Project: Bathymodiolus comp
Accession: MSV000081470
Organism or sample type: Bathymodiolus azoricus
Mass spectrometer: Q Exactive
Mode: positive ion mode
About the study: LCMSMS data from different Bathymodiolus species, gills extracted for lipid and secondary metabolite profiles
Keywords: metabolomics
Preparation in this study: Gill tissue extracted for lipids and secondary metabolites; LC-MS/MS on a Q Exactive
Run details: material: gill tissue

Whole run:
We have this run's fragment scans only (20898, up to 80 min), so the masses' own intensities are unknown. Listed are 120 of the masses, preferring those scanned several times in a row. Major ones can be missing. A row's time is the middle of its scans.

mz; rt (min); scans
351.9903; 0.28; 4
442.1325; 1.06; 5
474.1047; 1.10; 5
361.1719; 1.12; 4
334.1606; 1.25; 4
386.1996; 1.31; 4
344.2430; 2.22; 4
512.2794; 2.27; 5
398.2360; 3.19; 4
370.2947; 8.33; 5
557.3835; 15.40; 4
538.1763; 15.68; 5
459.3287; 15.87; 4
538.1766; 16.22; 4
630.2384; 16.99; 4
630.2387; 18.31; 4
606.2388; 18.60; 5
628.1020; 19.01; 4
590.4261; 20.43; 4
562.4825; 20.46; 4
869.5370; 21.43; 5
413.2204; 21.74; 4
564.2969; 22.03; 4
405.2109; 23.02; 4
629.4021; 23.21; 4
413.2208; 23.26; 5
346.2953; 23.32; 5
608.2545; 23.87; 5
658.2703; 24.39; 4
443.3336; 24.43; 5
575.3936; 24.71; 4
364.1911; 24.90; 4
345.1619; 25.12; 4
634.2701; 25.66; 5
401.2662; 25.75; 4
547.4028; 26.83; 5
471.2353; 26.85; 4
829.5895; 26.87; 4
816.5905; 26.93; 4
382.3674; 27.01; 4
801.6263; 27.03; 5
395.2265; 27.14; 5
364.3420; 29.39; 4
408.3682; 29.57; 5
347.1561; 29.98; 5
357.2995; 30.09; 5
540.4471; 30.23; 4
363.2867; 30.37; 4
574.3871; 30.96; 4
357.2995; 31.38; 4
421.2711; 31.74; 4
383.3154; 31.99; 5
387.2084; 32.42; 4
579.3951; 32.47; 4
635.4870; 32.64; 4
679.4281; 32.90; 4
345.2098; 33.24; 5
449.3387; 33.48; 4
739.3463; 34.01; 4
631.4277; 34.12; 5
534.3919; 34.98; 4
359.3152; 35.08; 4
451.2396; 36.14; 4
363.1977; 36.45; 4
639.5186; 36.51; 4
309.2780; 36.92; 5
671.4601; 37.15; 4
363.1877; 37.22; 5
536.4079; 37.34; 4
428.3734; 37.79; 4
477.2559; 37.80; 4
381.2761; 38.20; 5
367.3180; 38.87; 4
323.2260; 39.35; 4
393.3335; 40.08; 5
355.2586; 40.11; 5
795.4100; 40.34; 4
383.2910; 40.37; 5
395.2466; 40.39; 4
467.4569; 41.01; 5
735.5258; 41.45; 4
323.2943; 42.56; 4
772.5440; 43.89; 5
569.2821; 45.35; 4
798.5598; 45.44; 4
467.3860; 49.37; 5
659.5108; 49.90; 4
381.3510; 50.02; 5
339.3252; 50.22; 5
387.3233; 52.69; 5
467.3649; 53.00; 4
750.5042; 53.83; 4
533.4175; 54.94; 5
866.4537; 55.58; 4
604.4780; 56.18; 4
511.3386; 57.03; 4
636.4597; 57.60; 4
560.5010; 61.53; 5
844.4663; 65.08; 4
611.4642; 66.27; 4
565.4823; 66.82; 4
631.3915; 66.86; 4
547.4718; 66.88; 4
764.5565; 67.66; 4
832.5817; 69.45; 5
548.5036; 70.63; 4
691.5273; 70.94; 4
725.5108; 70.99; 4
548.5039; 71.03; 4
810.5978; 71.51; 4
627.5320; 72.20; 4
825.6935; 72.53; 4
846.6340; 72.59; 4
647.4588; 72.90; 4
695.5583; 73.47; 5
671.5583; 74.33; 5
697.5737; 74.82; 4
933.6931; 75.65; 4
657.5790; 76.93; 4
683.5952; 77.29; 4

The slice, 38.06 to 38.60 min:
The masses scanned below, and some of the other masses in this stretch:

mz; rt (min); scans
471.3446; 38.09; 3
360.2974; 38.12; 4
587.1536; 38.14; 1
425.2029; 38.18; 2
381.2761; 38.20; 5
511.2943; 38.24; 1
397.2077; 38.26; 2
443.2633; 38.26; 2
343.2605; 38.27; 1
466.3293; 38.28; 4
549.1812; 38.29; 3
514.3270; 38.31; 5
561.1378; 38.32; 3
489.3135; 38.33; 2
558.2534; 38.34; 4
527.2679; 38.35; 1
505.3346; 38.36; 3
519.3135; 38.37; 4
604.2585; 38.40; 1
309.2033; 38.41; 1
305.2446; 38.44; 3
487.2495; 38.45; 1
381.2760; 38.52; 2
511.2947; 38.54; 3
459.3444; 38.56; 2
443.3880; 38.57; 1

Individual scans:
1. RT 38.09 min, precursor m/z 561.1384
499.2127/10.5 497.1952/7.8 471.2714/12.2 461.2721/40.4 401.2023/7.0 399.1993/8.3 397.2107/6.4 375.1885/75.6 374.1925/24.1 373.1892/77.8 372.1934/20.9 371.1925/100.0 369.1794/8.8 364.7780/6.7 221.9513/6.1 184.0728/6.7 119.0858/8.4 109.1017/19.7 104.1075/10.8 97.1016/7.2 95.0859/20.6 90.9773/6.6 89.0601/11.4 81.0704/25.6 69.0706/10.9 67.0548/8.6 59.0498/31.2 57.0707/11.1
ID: By mass alone: 119.0858 C9H11+, 109.1017 C8H13+, 104.1075 C5H14NO+, 97.1016 C7H13+, 95.0859 C7H11+, 89.0601 C4H9O2+, 81.0704 C6H9+, 69.0706 C5H9+, 67.0548 C5H7+, 59.0498 C3H7O+. No confident formula. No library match.

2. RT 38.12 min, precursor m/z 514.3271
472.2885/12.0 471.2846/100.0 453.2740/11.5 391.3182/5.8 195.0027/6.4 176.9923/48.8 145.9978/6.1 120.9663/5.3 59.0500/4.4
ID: Probably LPE O-20:2, C25H50NO6P, as [M+Na]+. Confidence 0.70.
Peak formulas, by exact mass:
  59.0500 C3H7O+
  145.9978 C2H6NNaO3P+
  176.9923 C3H7NaO5P+
  195.0027 C3H9NaO6P+
  391.3182 C23H44NaO3+
  453.2740 C23H43NaO5P+ (loss of C2H7NO)
  471.2846 C23H45NaO6P+ (loss of C2H5N)

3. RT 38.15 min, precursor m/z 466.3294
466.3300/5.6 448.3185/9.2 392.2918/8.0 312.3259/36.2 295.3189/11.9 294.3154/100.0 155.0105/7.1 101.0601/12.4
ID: Ion C23H49NO6P+, likely [M+H]+ of C23H48NO6P; structure open. Confidence 0.96. Likely class: Glycerophospholipids.
Peak formulas, by exact mass:
  101.0601 C5H9O2+
  155.0105 C3H8O5P+
  294.3154 C20H40N+
  312.3259 C20H42NO+
  392.2918 C20H43NO4P+ (loss of C3H6O2)
  448.3185 C23H47NO5P+ (loss of H2O)
  466.3300 C23H49NO6P+ (precursor)

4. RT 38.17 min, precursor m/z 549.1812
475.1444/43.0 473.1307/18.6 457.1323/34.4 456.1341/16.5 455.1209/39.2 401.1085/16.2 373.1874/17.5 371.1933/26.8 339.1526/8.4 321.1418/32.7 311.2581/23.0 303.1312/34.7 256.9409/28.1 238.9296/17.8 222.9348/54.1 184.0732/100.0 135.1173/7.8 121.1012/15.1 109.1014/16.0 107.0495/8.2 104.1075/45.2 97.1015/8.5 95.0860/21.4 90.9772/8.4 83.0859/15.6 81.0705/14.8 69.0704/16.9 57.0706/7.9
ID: By mass alone: 135.1173 C10H15+, 121.1012 C9H13+, 109.1014 C8H13+, 107.0495 C7H7O+, 104.1075 C5H14NO+, 97.1015 C7H13+, 95.0860 C7H11+, 83.0859 C6H11+, 81.0705 C6H9+, 69.0704 C5H9+, 57.0706 C4H9+. Often a marker: 104.1075 (choline); isomers are possible. No confident formula. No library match.

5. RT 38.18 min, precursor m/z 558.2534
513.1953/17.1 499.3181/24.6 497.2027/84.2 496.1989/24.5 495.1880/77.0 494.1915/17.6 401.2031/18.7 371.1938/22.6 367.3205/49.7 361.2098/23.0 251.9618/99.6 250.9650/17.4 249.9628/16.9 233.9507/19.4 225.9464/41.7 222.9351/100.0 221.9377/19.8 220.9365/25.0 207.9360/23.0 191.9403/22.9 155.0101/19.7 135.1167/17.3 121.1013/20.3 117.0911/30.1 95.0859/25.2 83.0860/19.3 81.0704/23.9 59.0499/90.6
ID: By mass alone: 135.1167 C10H15+, 121.1013 C9H13+, 117.0911 C6H13O2+, 95.0859 C7H11+, 83.0860 C6H11+, 81.0704 C6H9+, 59.0499 C3H7O+. No confident formula. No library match.

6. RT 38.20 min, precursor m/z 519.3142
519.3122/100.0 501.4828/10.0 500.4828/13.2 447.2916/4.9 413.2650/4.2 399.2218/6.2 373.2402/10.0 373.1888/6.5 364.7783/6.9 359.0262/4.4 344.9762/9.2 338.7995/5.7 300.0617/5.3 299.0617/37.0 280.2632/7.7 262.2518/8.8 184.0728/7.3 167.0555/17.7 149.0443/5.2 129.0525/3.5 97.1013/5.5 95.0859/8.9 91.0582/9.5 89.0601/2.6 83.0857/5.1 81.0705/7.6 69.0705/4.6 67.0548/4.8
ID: Likely siloxane background ion. A better scan would help confirm this. Confidence 0.93.

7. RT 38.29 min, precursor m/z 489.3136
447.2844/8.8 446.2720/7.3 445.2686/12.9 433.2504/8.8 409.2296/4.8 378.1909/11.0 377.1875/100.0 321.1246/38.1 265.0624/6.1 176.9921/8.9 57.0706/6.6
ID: Ion C29H46O4P+, likely [M+H]+ of C29H45O4P; structure open. Confidence 0.91. Likely class: Organic phosphoric acids and derivatives.
Peak formulas, by exact mass:
  57.0706 C4H9+
  265.0624 C13H14O4P+
  321.1246 C17H22O4P+
  377.1875 C21H30O4P+
  433.2504 C25H38O4P+ (loss of C4H8)

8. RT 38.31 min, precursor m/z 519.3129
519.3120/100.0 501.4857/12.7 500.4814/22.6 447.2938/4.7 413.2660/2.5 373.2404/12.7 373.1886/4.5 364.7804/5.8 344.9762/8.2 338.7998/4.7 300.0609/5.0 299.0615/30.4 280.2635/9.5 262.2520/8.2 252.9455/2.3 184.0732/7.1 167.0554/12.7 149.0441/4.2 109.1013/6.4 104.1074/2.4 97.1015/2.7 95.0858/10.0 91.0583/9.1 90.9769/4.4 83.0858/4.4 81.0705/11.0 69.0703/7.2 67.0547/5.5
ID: Likely siloxane background ion. A better scan would help confirm this. Confidence 0.93.

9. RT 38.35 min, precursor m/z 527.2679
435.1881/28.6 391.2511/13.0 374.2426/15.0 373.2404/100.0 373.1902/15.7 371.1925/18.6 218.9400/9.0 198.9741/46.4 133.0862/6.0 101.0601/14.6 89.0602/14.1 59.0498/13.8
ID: Elutes with scan 7, and the two masses fit one molecule, C29H45O4P, as [M+H]+ there and [M+K]+ here. That would make the ion C29H45KO4P+.

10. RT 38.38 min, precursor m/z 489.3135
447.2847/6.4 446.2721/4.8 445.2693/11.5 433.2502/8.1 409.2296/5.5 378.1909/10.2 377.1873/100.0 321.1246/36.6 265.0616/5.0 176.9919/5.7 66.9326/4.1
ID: The ion is C23H48NNaO6P+. The selected precursor is its M+1 isotope peak.

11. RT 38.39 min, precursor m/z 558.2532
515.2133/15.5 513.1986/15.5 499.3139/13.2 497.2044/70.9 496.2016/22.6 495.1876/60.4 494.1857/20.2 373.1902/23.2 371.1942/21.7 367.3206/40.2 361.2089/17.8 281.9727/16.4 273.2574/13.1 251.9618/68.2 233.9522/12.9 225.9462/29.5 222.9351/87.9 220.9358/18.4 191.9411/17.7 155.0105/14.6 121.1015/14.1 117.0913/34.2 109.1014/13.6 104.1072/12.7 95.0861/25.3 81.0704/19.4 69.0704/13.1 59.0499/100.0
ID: Precursor loses C2H7N to 513.1986. By mass alone: 121.1015 C9H13+, 117.0913 C6H13O2+, 109.1014 C8H13+, 104.1072 C5H14NO+, 95.0861 C7H11+, 81.0704 C6H9+, 69.0704 C5H9+, 59.0499 C3H7O+. No confident formula. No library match.

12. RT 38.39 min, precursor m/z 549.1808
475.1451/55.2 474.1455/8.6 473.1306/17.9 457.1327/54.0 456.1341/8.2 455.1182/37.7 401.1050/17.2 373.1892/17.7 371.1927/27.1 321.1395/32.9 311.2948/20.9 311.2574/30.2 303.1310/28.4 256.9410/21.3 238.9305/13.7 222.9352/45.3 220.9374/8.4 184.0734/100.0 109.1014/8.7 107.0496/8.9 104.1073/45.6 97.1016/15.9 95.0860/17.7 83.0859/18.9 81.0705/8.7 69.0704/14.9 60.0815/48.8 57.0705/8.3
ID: By mass alone: 109.1014 C8H13+, 107.0496 C7H7O+, 104.1073 C5H14NO+, 97.1016 C7H13+, 95.0860 C7H11+, 83.0859 C6H11+, 81.0705 C6H9+, 69.0704 C5H9+, 60.0815 C3H10N+, 57.0705 C4H9+. Often a marker: 104.1073 (choline); isomers are possible. No confident formula. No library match.

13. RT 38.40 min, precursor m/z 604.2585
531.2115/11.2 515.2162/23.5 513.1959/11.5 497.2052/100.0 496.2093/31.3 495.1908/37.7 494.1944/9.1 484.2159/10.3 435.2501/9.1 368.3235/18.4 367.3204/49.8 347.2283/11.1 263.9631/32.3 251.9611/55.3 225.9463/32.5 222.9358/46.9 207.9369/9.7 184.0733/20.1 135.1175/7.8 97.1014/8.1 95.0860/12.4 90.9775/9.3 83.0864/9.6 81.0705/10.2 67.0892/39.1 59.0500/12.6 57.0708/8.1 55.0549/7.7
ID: Precursor loses C3H9NO2 to 513.1959. By mass alone: 135.1175 C10H15+, 97.1014 C7H13+, 95.0860 C7H11+, 83.0864 C6H11+, 81.0705 C6H9+, 59.0500 C3H7O+, 55.0549 C4H7+. No confident formula. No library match.

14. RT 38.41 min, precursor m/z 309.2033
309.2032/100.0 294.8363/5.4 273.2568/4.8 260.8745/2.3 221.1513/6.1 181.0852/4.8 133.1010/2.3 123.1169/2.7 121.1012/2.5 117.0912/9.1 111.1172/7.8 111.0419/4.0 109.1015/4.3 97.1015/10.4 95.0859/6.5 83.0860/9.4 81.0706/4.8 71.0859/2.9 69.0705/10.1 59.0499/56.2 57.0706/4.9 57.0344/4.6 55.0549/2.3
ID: Best ion formula, uncertain: C16H30NaO4+. Confidence 0.64.
Peak formulas, by exact mass:
  55.0549 C4H7+
  57.0344 C3H5O+
  57.0706 C4H9+
  59.0499 C3H7O+
  69.0705 C5H9+
  71.0859 C5H11+
  81.0706 C6H9+
  83.0860 C6H11+
  95.0859 C7H11+
  97.1015 C7H13+
  109.1015 C8H13+
  111.0419 C4H8NaO2+
  111.1172 C8H15+
  117.0912 C6H13O2+
  121.1012 C9H13+
  123.1169 C9H15+
  133.1010 C10H13+
  221.1513 C12H22NaO2+ (loss of C4H8O2)
  309.2032 C16H30NaO4+ (precursor)
Ranked candidates for C16H30O4 [M+Na]+:
  0.20 3-butanoyloxydodecanoic acid, CCCCCCCCCC(CC(=O)O)OC(=O)CCC
  0.80 other

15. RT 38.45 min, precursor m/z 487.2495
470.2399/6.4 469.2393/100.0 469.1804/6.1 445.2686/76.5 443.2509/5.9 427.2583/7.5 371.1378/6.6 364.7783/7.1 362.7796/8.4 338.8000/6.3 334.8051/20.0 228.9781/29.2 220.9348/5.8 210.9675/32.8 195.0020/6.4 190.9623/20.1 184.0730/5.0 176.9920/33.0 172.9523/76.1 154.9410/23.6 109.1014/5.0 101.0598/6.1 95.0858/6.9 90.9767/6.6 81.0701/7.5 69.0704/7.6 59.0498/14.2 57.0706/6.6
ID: Precursor loses H2O to 469.2393. By mass alone: 109.1014 C8H13+, 101.0598 C5H9O2+, 95.0858 C7H11+, 81.0701 C6H9+, 69.0704 C5H9+, 59.0498 C3H7O+, 57.0706 C4H9+. No confident formula. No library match.

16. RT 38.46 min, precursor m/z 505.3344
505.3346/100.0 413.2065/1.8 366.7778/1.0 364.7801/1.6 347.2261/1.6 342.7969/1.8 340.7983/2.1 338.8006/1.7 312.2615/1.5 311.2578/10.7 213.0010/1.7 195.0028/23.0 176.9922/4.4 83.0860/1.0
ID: The ion is C24H50NaO9+. Another ion of the same compound would help confirm this.

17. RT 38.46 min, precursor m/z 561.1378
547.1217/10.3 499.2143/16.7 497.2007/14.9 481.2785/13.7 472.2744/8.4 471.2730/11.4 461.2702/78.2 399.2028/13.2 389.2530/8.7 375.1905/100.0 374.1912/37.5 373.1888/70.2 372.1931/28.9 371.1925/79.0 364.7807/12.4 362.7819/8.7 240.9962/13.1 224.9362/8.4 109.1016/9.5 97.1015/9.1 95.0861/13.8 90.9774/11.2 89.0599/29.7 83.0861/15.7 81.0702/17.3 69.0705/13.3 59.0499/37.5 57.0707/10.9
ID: By mass alone: 109.1016 C8H13+, 97.1015 C7H13+, 95.0861 C7H11+, 89.0599 C4H9O2+, 83.0861 C6H11+, 81.0702 C6H9+, 69.0705 C5H9+, 59.0499 C3H7O+, 57.0707 C4H9+. Often a marker: 89.0599 (polyethylene glycol unit); isomers are possible. No confident formula. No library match.

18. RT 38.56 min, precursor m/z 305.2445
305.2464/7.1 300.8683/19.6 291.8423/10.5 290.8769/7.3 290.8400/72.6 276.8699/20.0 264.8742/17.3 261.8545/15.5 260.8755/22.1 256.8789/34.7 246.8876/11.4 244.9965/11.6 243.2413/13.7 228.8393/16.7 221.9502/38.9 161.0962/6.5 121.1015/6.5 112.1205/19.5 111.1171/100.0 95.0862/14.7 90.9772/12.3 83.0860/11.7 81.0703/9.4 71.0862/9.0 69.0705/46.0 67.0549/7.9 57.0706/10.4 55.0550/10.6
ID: By mass alone: 111.1171 C8H15+, 95.0862 C7H11+, 83.0860 C6H11+, 81.0703 C6H9+, 71.0862 C5H11+, 69.0705 C5H9+, 67.0549 C5H7+, 57.0706 C4H9+, 55.0550 C4H7+. No confident formula. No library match.

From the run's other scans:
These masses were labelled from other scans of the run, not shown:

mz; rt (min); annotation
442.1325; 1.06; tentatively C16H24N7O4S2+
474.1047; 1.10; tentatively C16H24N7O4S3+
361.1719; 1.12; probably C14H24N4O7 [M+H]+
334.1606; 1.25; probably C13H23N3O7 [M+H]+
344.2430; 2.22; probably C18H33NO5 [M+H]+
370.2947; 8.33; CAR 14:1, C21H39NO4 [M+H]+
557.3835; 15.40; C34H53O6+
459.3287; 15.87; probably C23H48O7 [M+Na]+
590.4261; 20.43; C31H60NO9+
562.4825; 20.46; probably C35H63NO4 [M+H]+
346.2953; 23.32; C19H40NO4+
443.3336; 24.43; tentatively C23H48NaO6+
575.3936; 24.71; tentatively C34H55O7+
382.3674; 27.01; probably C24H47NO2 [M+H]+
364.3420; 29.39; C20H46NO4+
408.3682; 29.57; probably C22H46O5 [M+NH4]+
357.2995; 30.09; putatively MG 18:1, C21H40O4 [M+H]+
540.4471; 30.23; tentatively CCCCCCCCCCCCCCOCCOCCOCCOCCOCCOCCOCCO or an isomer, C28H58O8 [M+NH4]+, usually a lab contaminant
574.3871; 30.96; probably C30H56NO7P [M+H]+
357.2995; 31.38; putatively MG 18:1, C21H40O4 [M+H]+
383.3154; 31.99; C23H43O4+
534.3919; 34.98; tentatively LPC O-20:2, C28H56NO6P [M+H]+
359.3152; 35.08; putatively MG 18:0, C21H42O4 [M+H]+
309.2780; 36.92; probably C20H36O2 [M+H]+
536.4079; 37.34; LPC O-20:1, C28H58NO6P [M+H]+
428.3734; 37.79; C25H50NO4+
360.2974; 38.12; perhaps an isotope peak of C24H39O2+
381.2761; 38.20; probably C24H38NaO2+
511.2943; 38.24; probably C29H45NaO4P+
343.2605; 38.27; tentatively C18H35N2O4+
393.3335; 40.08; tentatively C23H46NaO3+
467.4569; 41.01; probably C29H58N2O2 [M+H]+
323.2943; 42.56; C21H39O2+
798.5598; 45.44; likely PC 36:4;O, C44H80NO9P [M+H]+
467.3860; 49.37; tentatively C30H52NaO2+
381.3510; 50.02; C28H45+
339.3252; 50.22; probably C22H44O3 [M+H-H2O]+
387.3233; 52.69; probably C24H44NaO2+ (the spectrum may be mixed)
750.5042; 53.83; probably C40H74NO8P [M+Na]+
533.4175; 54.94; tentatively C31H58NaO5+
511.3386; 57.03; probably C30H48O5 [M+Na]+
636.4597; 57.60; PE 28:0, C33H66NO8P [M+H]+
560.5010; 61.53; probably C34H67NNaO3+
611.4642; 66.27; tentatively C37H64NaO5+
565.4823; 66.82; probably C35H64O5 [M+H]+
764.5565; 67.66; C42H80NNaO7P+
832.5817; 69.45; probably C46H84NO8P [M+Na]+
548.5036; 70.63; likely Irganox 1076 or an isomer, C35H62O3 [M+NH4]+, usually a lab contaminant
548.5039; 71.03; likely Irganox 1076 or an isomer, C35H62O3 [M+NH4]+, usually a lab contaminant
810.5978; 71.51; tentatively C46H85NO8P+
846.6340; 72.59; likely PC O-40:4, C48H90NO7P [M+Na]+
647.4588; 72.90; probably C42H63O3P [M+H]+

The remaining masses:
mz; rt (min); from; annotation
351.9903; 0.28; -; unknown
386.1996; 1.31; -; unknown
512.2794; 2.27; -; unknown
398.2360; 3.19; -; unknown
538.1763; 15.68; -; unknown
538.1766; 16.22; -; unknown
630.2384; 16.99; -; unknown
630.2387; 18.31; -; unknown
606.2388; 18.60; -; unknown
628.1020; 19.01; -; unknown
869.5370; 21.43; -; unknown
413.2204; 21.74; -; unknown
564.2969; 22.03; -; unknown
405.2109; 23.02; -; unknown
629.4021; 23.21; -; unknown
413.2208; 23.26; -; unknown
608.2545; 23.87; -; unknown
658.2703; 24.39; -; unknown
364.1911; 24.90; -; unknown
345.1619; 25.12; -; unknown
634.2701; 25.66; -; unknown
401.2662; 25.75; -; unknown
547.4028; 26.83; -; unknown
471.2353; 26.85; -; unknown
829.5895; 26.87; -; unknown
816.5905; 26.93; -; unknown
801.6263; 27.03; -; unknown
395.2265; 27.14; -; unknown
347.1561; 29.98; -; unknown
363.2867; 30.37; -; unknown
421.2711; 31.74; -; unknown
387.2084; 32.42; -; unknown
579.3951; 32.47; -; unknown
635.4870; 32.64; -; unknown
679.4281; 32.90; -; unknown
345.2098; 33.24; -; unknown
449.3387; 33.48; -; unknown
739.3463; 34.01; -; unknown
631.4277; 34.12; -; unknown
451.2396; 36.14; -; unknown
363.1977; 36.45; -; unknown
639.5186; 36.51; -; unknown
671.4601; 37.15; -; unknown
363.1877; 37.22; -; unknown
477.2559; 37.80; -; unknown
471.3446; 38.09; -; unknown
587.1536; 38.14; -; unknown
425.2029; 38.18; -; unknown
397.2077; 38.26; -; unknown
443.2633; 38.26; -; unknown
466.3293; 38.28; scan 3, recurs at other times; probably C23H48NO6P [M+H]+ (perhaps background, or a peak's tail)
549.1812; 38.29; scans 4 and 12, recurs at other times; unknown (perhaps background, or a peak's tail)
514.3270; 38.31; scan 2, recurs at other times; likely LPE O-20:2, C25H50NO6P [M+Na]+ (perhaps background, or a peak's tail)
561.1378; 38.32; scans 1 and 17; unknown
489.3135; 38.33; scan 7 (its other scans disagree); probably C29H45O4P [M+H]+
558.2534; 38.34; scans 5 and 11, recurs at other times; unknown (perhaps background, or a peak's tail)
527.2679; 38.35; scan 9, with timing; probably [M+K]+ of the molecule that gives 489.3135 (C29H45O4P)
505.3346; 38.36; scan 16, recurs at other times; probably C24H50NaO9+ (perhaps background, or a peak's tail)
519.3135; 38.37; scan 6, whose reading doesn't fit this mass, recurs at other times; unknown (perhaps background, or a peak's tail)
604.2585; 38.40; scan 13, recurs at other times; unknown (perhaps background, or a peak's tail)
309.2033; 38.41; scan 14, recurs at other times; tentatively C16H30NaO4+ (perhaps background, or a peak's tail)
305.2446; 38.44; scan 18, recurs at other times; unknown (perhaps background, or a peak's tail)
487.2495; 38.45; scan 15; unknown
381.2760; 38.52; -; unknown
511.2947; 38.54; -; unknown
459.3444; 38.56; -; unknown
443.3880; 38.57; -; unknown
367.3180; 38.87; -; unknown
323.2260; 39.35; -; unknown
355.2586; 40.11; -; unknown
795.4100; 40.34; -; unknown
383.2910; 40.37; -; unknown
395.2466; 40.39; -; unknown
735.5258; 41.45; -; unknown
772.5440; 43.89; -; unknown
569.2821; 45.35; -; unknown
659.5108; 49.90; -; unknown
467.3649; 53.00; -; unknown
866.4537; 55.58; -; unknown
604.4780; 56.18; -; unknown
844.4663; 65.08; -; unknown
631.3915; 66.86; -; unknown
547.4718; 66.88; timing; probably [M+H-H2O]+ of the molecule that gives 565.4823 (C35H64O5)
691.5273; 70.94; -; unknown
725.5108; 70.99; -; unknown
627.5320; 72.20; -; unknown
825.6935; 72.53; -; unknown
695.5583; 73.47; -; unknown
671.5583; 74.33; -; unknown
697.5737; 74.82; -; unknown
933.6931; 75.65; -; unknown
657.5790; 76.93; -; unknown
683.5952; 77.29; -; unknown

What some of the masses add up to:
- At 38.33 min, 2 masses probably come from one molecule, C29H45O4P: 489.3135 [M+H]+ and 527.2679 [M+K]+.
- At 66.82 min, 2 masses probably come from one molecule, C35H64O5: 565.4823 [M+H]+ and 547.4718 [M+H-H2O]+.